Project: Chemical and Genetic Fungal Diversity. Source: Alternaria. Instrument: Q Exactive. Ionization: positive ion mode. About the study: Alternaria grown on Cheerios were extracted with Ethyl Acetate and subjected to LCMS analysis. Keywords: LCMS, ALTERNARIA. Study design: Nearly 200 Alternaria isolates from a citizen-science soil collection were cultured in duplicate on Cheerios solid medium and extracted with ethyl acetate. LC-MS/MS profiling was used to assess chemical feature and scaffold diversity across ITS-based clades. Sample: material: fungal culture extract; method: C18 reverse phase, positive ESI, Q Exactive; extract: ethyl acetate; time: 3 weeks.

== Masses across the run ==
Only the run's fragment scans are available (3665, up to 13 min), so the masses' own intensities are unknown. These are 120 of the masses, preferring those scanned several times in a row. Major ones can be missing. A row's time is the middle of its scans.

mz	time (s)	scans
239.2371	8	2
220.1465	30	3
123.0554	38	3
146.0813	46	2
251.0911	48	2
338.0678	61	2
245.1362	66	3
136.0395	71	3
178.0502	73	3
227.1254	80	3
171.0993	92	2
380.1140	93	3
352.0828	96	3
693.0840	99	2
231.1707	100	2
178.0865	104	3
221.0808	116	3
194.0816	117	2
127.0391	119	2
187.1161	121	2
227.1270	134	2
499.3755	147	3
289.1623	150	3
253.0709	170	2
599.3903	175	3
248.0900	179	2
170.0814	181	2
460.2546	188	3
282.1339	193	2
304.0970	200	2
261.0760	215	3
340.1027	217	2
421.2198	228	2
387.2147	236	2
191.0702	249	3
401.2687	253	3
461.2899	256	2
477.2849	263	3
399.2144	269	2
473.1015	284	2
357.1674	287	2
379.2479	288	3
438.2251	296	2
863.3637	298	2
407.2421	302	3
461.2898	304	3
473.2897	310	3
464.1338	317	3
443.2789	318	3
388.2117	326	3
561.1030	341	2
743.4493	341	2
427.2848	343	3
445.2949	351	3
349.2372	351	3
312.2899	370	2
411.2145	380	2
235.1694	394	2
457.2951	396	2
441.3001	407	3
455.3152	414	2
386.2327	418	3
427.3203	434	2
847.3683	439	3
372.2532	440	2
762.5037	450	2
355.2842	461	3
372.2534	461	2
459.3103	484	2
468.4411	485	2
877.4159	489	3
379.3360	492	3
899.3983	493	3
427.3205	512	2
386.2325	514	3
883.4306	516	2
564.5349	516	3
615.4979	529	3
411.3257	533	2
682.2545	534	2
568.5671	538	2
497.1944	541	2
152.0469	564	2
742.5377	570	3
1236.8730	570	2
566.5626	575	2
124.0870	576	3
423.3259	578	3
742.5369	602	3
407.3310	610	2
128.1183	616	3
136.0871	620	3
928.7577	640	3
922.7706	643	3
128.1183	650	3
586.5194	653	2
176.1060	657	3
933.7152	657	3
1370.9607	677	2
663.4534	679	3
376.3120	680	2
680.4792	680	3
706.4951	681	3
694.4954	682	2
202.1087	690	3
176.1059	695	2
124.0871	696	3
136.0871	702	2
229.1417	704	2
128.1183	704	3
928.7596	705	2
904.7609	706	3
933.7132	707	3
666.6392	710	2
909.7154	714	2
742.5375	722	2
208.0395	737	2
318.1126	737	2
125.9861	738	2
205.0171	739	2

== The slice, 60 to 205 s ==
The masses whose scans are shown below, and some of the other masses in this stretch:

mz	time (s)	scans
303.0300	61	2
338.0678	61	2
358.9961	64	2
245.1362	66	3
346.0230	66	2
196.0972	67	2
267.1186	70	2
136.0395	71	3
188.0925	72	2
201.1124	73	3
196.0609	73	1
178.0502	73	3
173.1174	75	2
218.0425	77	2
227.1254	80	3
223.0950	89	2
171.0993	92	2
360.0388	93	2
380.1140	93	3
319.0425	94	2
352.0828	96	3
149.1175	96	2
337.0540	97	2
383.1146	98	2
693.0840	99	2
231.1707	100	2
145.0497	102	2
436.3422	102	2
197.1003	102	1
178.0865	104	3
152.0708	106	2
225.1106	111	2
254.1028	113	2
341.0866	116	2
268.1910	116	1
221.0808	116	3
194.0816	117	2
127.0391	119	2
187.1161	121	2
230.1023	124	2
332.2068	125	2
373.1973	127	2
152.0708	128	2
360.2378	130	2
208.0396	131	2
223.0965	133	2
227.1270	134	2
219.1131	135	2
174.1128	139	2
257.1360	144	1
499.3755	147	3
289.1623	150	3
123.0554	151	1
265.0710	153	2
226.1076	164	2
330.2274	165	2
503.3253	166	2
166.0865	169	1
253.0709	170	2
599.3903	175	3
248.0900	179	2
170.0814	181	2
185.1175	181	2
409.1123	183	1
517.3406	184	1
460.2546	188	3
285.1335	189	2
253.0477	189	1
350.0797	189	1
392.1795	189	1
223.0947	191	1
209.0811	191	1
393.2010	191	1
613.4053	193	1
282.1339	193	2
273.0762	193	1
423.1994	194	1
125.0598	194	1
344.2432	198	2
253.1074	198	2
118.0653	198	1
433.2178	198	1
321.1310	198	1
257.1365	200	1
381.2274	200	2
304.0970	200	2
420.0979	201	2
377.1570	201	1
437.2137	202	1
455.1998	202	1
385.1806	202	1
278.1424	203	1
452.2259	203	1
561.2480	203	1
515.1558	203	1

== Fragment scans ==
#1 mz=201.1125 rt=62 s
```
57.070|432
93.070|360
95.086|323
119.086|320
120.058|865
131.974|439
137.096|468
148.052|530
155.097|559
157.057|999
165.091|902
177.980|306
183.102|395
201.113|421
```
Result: Ion C10H17O4+, likely [M+H]+ of C10H16O4; structure open.

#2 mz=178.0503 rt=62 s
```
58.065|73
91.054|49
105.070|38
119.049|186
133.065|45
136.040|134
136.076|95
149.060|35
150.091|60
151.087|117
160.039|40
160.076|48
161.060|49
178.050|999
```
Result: Ion formula C9H8NO3+; adduct and structure open. A better scan would help confirm this.

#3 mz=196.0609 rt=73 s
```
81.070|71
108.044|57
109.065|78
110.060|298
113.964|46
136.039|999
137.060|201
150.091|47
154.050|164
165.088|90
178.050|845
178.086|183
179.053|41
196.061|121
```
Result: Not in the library, but it fragments like DIBOA (O=C1C(O)Oc2ccccc2N1O) offset by +14.0157 = +CH2. So [M+H]+ of C9H9NO4. The formula is firmer than the structure.
Peaks:
- 108.044 C6H6NO+ (loss of C3H4O3)
- 109.065 C7H9O+ (loss of C2HNO3)
- 136.039 C7H6NO2+ (loss of C2H4O2)
- 137.060 C8H9O2+ (loss of CHNO2)
- 154.050 C7H8NO3+ (loss of C2H2O)
- 178.050 C9H8NO3+ (loss of H2O)
- 196.061 C9H10NO4+ precursor

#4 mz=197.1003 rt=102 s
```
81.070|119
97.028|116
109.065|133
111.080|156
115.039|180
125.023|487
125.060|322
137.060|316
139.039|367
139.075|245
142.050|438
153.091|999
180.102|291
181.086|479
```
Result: Fragments with one fitting formula: 111.080 C7H11O+, 109.065 C7H9O+, 81.070 C6H9+.

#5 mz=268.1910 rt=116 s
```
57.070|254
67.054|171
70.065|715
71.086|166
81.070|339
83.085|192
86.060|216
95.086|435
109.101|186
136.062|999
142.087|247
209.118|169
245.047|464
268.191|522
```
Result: Ion formula C15H26NO3+; adduct and structure open.
Peaks:
- 57.070 C4H9+
- 67.054 C5H7+
- 70.065 C4H8N+
- 71.086 C5H11+
- 81.070 C6H9+
- 83.085 C6H11+
- 86.060 C4H8NO+
- 95.086 C7H11+
- 109.101 C8H13+
- 142.087 C7H12NO2+
- 209.118 C12H17O3+ (loss of C3H9N)
- 268.191 C15H26NO3+ precursor

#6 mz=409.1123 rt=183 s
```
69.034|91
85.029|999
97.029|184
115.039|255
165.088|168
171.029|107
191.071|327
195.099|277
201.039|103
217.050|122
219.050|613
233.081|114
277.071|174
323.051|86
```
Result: Ion C19H21O10+, likely [M+H]+ of C19H20O10; structure open.
Peaks:
- 69.034 C4H5O+
- 85.029 C4H5O2+
- 97.029 C5H5O2+
- 115.039 C5H7O3+
- 171.029 C7H7O5+
- 191.071 C11H11O3+
- 201.039 C8H9O6+
- 217.050 C12H9O4+
- 219.050 C8H11O7+
- 233.081 C13H13O4+
- 277.071 C14H13O6+

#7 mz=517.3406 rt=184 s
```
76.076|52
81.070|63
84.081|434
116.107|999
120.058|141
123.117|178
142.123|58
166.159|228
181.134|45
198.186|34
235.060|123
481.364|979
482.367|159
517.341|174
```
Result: Best ion formula, uncertain: C27H50ClN2O5+.
Peaks:
- 76.076 C3H10NO+
- 81.070 C6H9+
- 84.081 C5H10N+
- 116.107 C6H14NO+
- 120.058 C5H11ClN+
- 123.117 C9H15+
- 142.123 C8H16NO+
- 166.159 C11H20N+
- 181.134 C10H17N2O+
- 481.364 C27H49N2O5+ (loss of HCl)
- 517.341 C27H50ClN2O5+ precursor

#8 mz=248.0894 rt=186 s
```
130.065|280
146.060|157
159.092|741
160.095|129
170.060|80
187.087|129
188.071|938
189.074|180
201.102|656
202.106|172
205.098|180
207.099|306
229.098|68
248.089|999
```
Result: Best ion formula, uncertain: C11H15NNaO4+. A better scan would help confirm this.

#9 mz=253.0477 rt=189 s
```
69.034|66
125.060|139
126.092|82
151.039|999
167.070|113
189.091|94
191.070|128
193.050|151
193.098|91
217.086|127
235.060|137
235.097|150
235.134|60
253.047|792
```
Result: Probably not a sample metabolite as such: calcium adduct ion, CaC7H14N2O4Na+.

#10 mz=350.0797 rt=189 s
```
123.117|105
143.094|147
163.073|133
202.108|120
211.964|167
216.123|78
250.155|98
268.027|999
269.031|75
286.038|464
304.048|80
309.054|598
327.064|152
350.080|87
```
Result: Fragments with one fitting formula: 123.117 C9H15+.

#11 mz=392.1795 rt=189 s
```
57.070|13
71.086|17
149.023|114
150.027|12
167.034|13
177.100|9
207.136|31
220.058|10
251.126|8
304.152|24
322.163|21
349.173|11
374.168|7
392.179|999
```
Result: Ion C17H27N3NaO6+, likely [M+Na]+ of C17H27N3O6; structure open. Likely class: Carboxylic acids and derivatives. This ion alone may not settle the call.
Peaks:
- 57.070 C4H9+
- 71.086 C5H11+
- 149.023 C8H5O3+
- 167.034 C8H7O4+
- 177.100 C8H14N2NaO+
- 207.136 C11H20NaO2+
- 220.058 C9H11NNaO4+
- 251.126 C12H20NaO4+
- 304.152 C15H23NNaO4+ (loss of C2H4N2O2)
- 322.163 C15H25NNaO5+ (loss of C2H2N2O)
- 349.173 C16H26N2NaO5+ (loss of HNCO)
- 374.168 C17H25N3NaO5+ (loss of H2O)
- 392.179 C17H27N3NaO6+ precursor

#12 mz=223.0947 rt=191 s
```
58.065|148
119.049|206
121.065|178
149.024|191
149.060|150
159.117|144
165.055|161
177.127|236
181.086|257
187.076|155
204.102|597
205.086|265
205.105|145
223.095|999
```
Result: Best ion formula, uncertain: C10H16NaO4+. A better scan would help confirm this.

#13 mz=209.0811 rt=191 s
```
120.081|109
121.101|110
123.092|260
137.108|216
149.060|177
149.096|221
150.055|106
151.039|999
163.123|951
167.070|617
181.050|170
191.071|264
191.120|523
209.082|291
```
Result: Precursor loses H2O to 191.071, C2H4 to 181.050, C2H2O to 167.070, C2H4O2 to 149.060. Fragments with one fitting formula: 149.096 C10H13O+.

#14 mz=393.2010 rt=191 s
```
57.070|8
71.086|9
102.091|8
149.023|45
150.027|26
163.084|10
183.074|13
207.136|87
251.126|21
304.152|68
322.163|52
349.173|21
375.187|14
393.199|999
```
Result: Best ion formula, uncertain: C18H30N2NaO6+.
Peaks:
- 57.070 C4H9+
- 71.086 C5H11+
- 102.091 C5H12NO+
- 149.023 C8H5O3+
- 163.084 C7H12N2NaO+
- 183.074 C6H12N2NaO3+
- 207.136 C11H20NaO2+
- 251.126 C12H20NaO4+
- 304.152 C15H23NNaO4+ (loss of C3H7NO2)
- 322.163 C15H25NNaO5+ (loss of C3H5NO)
- 349.173 C16H26N2NaO5+ (loss of C2H4O)
- 393.199 C18H30N2NaO6+ precursor

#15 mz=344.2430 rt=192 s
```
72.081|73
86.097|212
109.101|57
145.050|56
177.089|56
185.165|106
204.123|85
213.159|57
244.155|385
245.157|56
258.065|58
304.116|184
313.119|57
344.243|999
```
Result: Ion C18H34NO5+, likely [M+H]+ of C18H33NO5; structure open. Likely class: Fatty Acyls. A better scan would help confirm this.
Possible structures for C18H33NO5 [M+H]+ (probability):
- CCCOC(=O)CCC(=O)OC1CC(C)(C)N(CCO)C(C)(C)C1 (in silico): 6%
- CC(C)OC(=O)CCC(=O)OC1CC(C)(C)N(CCO)C(C)(C)C1 (in silico): 4%
- not listed: 90%
Peaks:
- 72.081 C4H10N+
- 86.097 C5H12N+
- 109.101 C8H13+
- 145.050 C6H9O4+
- 204.123 C9H18NO4+
- 244.155 C12H22NO4+
- 344.243 C18H34NO5+ precursor

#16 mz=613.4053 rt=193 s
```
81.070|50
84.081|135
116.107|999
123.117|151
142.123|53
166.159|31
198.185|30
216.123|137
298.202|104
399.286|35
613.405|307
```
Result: Ion C32H57N2O9+, likely [M+H]+ of C32H56N2O9; structure open.
Peaks:
- 81.070 C6H9+
- 84.081 C5H10N+
- 116.107 C6H14NO+
- 123.117 C9H15+
- 142.123 C8H16NO+
- 216.123 C10H18NO4+
- 298.202 C16H28NO4+
- 613.405 C32H57N2O9+ precursor

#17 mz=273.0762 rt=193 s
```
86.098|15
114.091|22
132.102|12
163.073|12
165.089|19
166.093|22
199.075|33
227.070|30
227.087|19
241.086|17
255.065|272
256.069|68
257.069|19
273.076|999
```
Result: Ion C15H13O5+, likely [M+H]+ of C15H12O5; structure open.
Peaks:
- 199.075 C13H11O2+ (loss of C2H2O3)
- 227.070 C14H11O3+ (loss of CH2O2)
- 255.065 C15H11O4+ (loss of H2O)
- 273.076 C15H13O5+ precursor

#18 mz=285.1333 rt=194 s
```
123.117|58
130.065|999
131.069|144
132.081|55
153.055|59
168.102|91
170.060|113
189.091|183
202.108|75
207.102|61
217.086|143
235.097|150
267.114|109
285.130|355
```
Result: Ion formula C14H21O6+; adduct and structure open. A better scan would help confirm this. Much of the strong signal is not assigned to this ion.

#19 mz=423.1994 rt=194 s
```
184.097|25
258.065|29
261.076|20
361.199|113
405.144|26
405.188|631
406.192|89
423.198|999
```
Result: Ion C20H32NaO8+, likely [M+Na]+ of C20H32O8; structure open.
Possible structures for C20H32O8 [M+Na]+ (probability):
- CC(=O)C1CC(O)C2C(O)C1(CC1OC(=O)C(C)(C)C1(O)CCO)CC2(C)O: 6%
- CC1CCC2(O)C3(C)CC(=O)OC2(C1O)C1(O)C(C)C(O)(C(C)C)C(O)C31O: 6%
- Ryanodol, CC1CCC2(O)C3(C)CC4(O)OC2(C1O)C1(O)C3(O)C(O)C(O)(C(C)C)C41C: 4%
- Cincassiol B, CC1CCC2(O)C3(C)CC4(O)OC2(C1O)C1(O)C3(O)CC(O)(C(C)CO)C41C: 3%
- not listed: 81%
Peaks:
- 361.199 C19H30NaO5+ (loss of CH2O3)
- 405.188 C20H30NaO7+ (loss of H2O)
- 423.198 C20H32NaO8+ precursor

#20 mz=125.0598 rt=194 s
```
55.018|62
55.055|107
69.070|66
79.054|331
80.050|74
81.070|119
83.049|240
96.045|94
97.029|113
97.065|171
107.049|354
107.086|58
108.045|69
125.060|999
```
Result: Ion C7H9O2+, likely [M+H]+ of C7H8O2; structure open.
Peaks:
- 55.018 C3H3O+ (loss of C4H6O)
- 55.055 C4H7+ (loss of C3H2O2)
- 69.070 C5H9+ (loss of C2O2)
- 79.054 C6H7+ (loss of CH2O2)
- 81.070 C6H9+ (loss of CO2)
- 83.049 C5H7O+ (loss of C2H2O)
- 97.029 C5H5O2+ (loss of C2H4)
- 97.065 C6H9O+ (loss of CO)
- 107.049 C7H7O+ (loss of H2O)
- 125.060 C7H9O2+ precursor

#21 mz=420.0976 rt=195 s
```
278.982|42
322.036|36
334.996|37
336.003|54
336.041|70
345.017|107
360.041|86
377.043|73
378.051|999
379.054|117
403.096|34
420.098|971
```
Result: Probably not a sample metabolite as such: iron adduct ion, FeC18H24N2O6+.

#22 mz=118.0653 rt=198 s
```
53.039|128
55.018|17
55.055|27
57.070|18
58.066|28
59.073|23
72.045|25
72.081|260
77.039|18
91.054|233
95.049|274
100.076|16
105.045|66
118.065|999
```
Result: Best ion formula, uncertain: C8H8N+.

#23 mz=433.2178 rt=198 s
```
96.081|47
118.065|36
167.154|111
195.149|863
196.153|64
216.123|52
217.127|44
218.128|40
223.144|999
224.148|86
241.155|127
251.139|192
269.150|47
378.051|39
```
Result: Best ion formula, uncertain: C22H34NaO7+. A better scan would help confirm this.

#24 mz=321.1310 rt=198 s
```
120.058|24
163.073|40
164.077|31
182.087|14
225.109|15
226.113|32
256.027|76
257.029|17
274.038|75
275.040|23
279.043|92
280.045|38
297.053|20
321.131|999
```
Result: Unknown.

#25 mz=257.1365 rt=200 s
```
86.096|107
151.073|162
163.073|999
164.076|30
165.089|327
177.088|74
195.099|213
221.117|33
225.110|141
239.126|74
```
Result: Best ion formula, uncertain: C9H17N6O3+.
Possible structures for C9H16N6O3 [M+H]+ (probability):
- COCNc1nc(NCC=O)nc(NCOC)n1: 11%
- N-[4,6-bis(methoxymethylamino)-1,3,5-triazin-2-yl]acetamide, COCNc1nc(NCOC)nc(NC(C)=O)n1: 5%
- not listed: 84%
Peaks:
- 86.096 C5H12N+
- 163.073 C6H7N6+
- 165.089 C6H9N6+ (loss of C3H8O3)
- 177.088 C7H9N6+
- 195.099 C7H11N6O+ (loss of C2H6O2)
- 225.110 C8H13N6O2+ (loss of CH4O)
- 239.126 C9H15N6O2+ (loss of H2O)

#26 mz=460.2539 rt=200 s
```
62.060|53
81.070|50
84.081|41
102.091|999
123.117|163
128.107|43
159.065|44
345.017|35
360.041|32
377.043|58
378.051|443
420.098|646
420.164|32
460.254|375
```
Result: Ion C22H38NO9+, likely [M+H]+ of C22H37NO9; structure open. A better scan would help confirm this.
Possible structures for C22H37NO9 [M+H]+ (probability):
- COC(=O)CCC(=O)OCCOC(=O)CCC(=O)OCCN1C(C)(C)CC(O)CC1(C)C (in silico): 13%
- not listed: 87%
Peaks:
- 62.060 C2H8NO+
- 81.070 C6H9+
- 84.081 C5H10N+
- 102.091 C5H12NO+
- 123.117 C9H15+
- 128.107 C7H14NO+
- 159.065 C7H11O4+
- 460.254 C22H38NO9+ precursor

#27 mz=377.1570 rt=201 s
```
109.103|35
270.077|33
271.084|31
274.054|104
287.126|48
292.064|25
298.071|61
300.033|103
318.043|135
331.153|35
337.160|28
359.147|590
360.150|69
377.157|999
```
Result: Ion C18H26NaO7+, likely [M+Na]+ of C18H26O7; structure open.
Peaks:
- 287.126 C15H20NaO4+ (loss of C3H6O3)
- 331.153 C17H24NaO5+ (loss of CH2O2)
- 359.147 C18H24NaO6+ (loss of H2O)
- 377.157 C18H26NaO7+ precursor

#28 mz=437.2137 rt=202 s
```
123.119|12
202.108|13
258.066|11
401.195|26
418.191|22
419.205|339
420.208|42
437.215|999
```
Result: Ion C21H34NaO8+, likely [M+Na]+ of C21H34O8; structure open. A better scan would help confirm this.
Peaks:
- 419.205 C21H32NaO7+ (loss of H2O)
- 437.215 C21H34NaO8+ precursor

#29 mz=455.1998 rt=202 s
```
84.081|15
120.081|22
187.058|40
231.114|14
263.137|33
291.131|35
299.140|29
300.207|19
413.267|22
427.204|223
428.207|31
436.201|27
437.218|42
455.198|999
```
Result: Precursor loses CO to 427.204. Fragments with one fitting formula: 120.081 C8H10N+, 84.081 C5H10N+.

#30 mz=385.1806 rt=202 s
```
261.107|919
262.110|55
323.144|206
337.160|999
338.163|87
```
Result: Best ion formula, uncertain: C13H26N6NaO6+.
Possible structures for C13H26N6O6 [M+Na]+ (probability):
- COCN(COC)c1nc(N(CO)CO)nc(N(COC)COC)n1: 32%
- COCN(CO)c1nc(N(CO)COC)nc(N(COC)COC)n1: 12%
- not listed: 56%
Peaks:
- 261.107 C8H15N5O5+•
- 323.144 C11H20N6NaO4+ (loss of C2H6O2)
- 337.160 C12H22N6NaO4+ (loss of CH4O2)

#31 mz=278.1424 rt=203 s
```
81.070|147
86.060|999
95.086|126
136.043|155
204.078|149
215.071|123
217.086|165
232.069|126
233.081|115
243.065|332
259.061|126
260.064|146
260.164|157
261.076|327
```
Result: Fragments with one fitting formula: 95.086 C7H11+, 86.060 C4H8NO+, 81.070 C6H9+.

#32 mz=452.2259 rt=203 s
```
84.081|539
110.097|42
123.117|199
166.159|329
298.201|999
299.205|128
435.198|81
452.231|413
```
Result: Tentatively COC(=O)CCC(=O)OCCN1C(C)(C)CC(OC(=O)CCC(=O)OC)CC1(C)C (C21H35NO8, [M+Na]+).
Possible structures for C21H35NO8 [M+Na]+ (probability):
- COC(=O)CCC(=O)OCCN1C(C)(C)CC(OC(=O)CCC(=O)OC)CC1(C)C: 52%
- not listed: 48%
Peaks:
- 84.081 C5H10N+
- 110.097 C7H12N+
- 123.117 C9H15+
- 166.159 C11H20N+
- 298.201 C16H28NO4+
- 435.198 C21H32NaO8+ (loss of NH3)
- 452.231 C21H35NNaO8+ precursor

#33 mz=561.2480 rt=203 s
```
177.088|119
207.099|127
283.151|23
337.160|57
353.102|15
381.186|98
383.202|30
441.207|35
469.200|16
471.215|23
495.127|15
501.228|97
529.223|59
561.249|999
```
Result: Best ion formula, uncertain: C20H38N6NaO11+. This ion alone may not settle the call.
Peaks:
- 353.102 C7H18N6NaO9+
- 381.186 C14H26N6NaO5+
- 501.228 C18H34N6NaO9+ (loss of C2H4O2)
- 529.223 C19H34N6NaO10+ (loss of CH4O)
- 561.249 C20H38N6NaO11+ precursor

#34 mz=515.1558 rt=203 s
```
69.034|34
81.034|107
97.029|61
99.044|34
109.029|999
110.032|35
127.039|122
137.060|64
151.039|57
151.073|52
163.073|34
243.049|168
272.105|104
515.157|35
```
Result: Fragments with one fitting formula: 137.060 C8H9O2+, 127.039 C6H7O3+, 109.029 C6H5O2+, 97.029 C5H5O2+, 81.034 C5H5O+.

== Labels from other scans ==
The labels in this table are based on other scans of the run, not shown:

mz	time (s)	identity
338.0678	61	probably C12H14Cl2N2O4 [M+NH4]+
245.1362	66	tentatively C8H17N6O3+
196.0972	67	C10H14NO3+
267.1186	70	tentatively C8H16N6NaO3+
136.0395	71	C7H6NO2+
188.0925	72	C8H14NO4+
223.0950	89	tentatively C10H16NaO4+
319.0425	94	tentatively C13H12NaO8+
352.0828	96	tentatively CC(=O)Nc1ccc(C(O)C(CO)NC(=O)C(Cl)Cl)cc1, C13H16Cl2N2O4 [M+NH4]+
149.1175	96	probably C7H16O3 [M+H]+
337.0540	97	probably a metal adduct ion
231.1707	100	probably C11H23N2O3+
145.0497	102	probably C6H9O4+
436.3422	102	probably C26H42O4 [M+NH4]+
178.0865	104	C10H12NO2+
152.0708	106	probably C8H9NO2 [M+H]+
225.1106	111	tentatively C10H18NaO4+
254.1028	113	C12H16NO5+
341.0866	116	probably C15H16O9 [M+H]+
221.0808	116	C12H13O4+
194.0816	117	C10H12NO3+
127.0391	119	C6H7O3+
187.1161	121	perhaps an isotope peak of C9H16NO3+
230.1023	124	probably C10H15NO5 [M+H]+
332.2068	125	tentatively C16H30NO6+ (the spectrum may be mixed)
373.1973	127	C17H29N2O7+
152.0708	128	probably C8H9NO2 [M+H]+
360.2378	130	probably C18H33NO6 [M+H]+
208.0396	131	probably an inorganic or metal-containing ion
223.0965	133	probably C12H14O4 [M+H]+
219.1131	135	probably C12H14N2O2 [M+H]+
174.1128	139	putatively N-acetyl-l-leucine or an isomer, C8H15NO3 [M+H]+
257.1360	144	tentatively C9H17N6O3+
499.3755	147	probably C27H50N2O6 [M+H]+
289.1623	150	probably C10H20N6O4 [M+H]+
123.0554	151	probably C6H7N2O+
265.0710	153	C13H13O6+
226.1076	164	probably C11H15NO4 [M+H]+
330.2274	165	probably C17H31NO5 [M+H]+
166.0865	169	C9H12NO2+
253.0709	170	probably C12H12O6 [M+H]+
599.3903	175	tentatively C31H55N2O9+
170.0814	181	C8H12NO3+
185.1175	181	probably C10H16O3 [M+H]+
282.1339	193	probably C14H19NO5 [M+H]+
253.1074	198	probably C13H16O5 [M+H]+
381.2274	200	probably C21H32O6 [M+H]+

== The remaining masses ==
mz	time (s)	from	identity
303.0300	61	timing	probably [M+H-H2O]+ of the molecule that gives 338.0678 (C12H14Cl2N2O4)
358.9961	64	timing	probably [M+K]+ of the molecule that gives 338.0678 (C12H14Cl2N2O4)
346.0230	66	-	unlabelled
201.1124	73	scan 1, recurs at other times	probably C10H16O4 [M+H]+ (perhaps background, or a peak's tail)
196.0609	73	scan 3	probably C9H9NO4 [M+H]+
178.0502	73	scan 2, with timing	probably [M+H-H2O]+ of the molecule that gives 196.0609 (C9H9NO4)
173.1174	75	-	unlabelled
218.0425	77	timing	probably [M+Na]+ of the molecule that gives 196.0609 (C9H9NO4)
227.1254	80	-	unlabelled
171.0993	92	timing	probably [M+Na]+ of the molecule that gives 149.1175 (C7H16O3)
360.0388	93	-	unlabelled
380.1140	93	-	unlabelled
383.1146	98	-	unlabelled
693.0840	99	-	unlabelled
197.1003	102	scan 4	unlabelled
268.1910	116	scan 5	C15H26NO3+
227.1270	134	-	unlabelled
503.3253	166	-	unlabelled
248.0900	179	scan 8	tentatively C11H15NNaO4+
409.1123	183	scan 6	probably C19H20O10 [M+H]+
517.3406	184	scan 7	tentatively C27H50ClN2O5+
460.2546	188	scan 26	probably C22H37NO9 [M+H]+
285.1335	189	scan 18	probably C14H21O6+ (the spectrum may be mixed)
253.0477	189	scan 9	probably a calcium adduct ion
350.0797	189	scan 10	unlabelled
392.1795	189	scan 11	probably C17H27N3O6 [M+Na]+
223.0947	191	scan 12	tentatively C10H16NaO4+
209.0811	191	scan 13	unlabelled
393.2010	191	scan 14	tentatively C18H30N2NaO6+
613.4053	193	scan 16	probably C32H56N2O9 [M+H]+
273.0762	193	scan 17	probably C15H12O5 [M+H]+
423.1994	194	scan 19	probably C20H32O8 [M+Na]+
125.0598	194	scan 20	probably C7H8O2 [M+H]+
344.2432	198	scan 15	probably C18H33NO5 [M+H]+
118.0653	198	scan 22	tentatively C8H8N+
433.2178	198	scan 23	tentatively C22H34NaO7+
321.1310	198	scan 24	unlabelled
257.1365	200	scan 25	tentatively C9H17N6O3+
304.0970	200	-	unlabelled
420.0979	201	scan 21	probably an iron adduct ion
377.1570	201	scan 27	probably C18H26O7 [M+Na]+
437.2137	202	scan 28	probably C21H34O8 [M+Na]+
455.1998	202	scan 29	unlabelled
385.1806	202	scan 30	tentatively C13H26N6NaO6+
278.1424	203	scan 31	unlabelled
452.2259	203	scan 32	tentatively COC(=O)CCC(=O)OCCN1C(C)(C)CC(OC(=O)CCC(=O)OC)CC1(C)C, C21H35NO8 [M+Na]+, usually a lab contaminant
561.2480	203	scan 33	tentatively C20H38N6NaO11+
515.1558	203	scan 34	unlabelled

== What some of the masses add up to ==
- At 61 s, 3 masses probably come from one molecule, C12H14Cl2N2O4: 338.0678 [M+NH4]+, 358.9961 [M+K]+ and 303.0300 [M+H-H2O]+.
- At 73 s, 3 masses probably come from one molecule, C9H9NO4: 196.0609 [M+H]+, 218.0425 [M+Na]+ and 178.0502 [M+H-H2O]+.
- At 96 s, 2 masses probably come from one molecule, C7H16O3: 149.1175 [M+H]+ and 171.0993 [M+Na]+.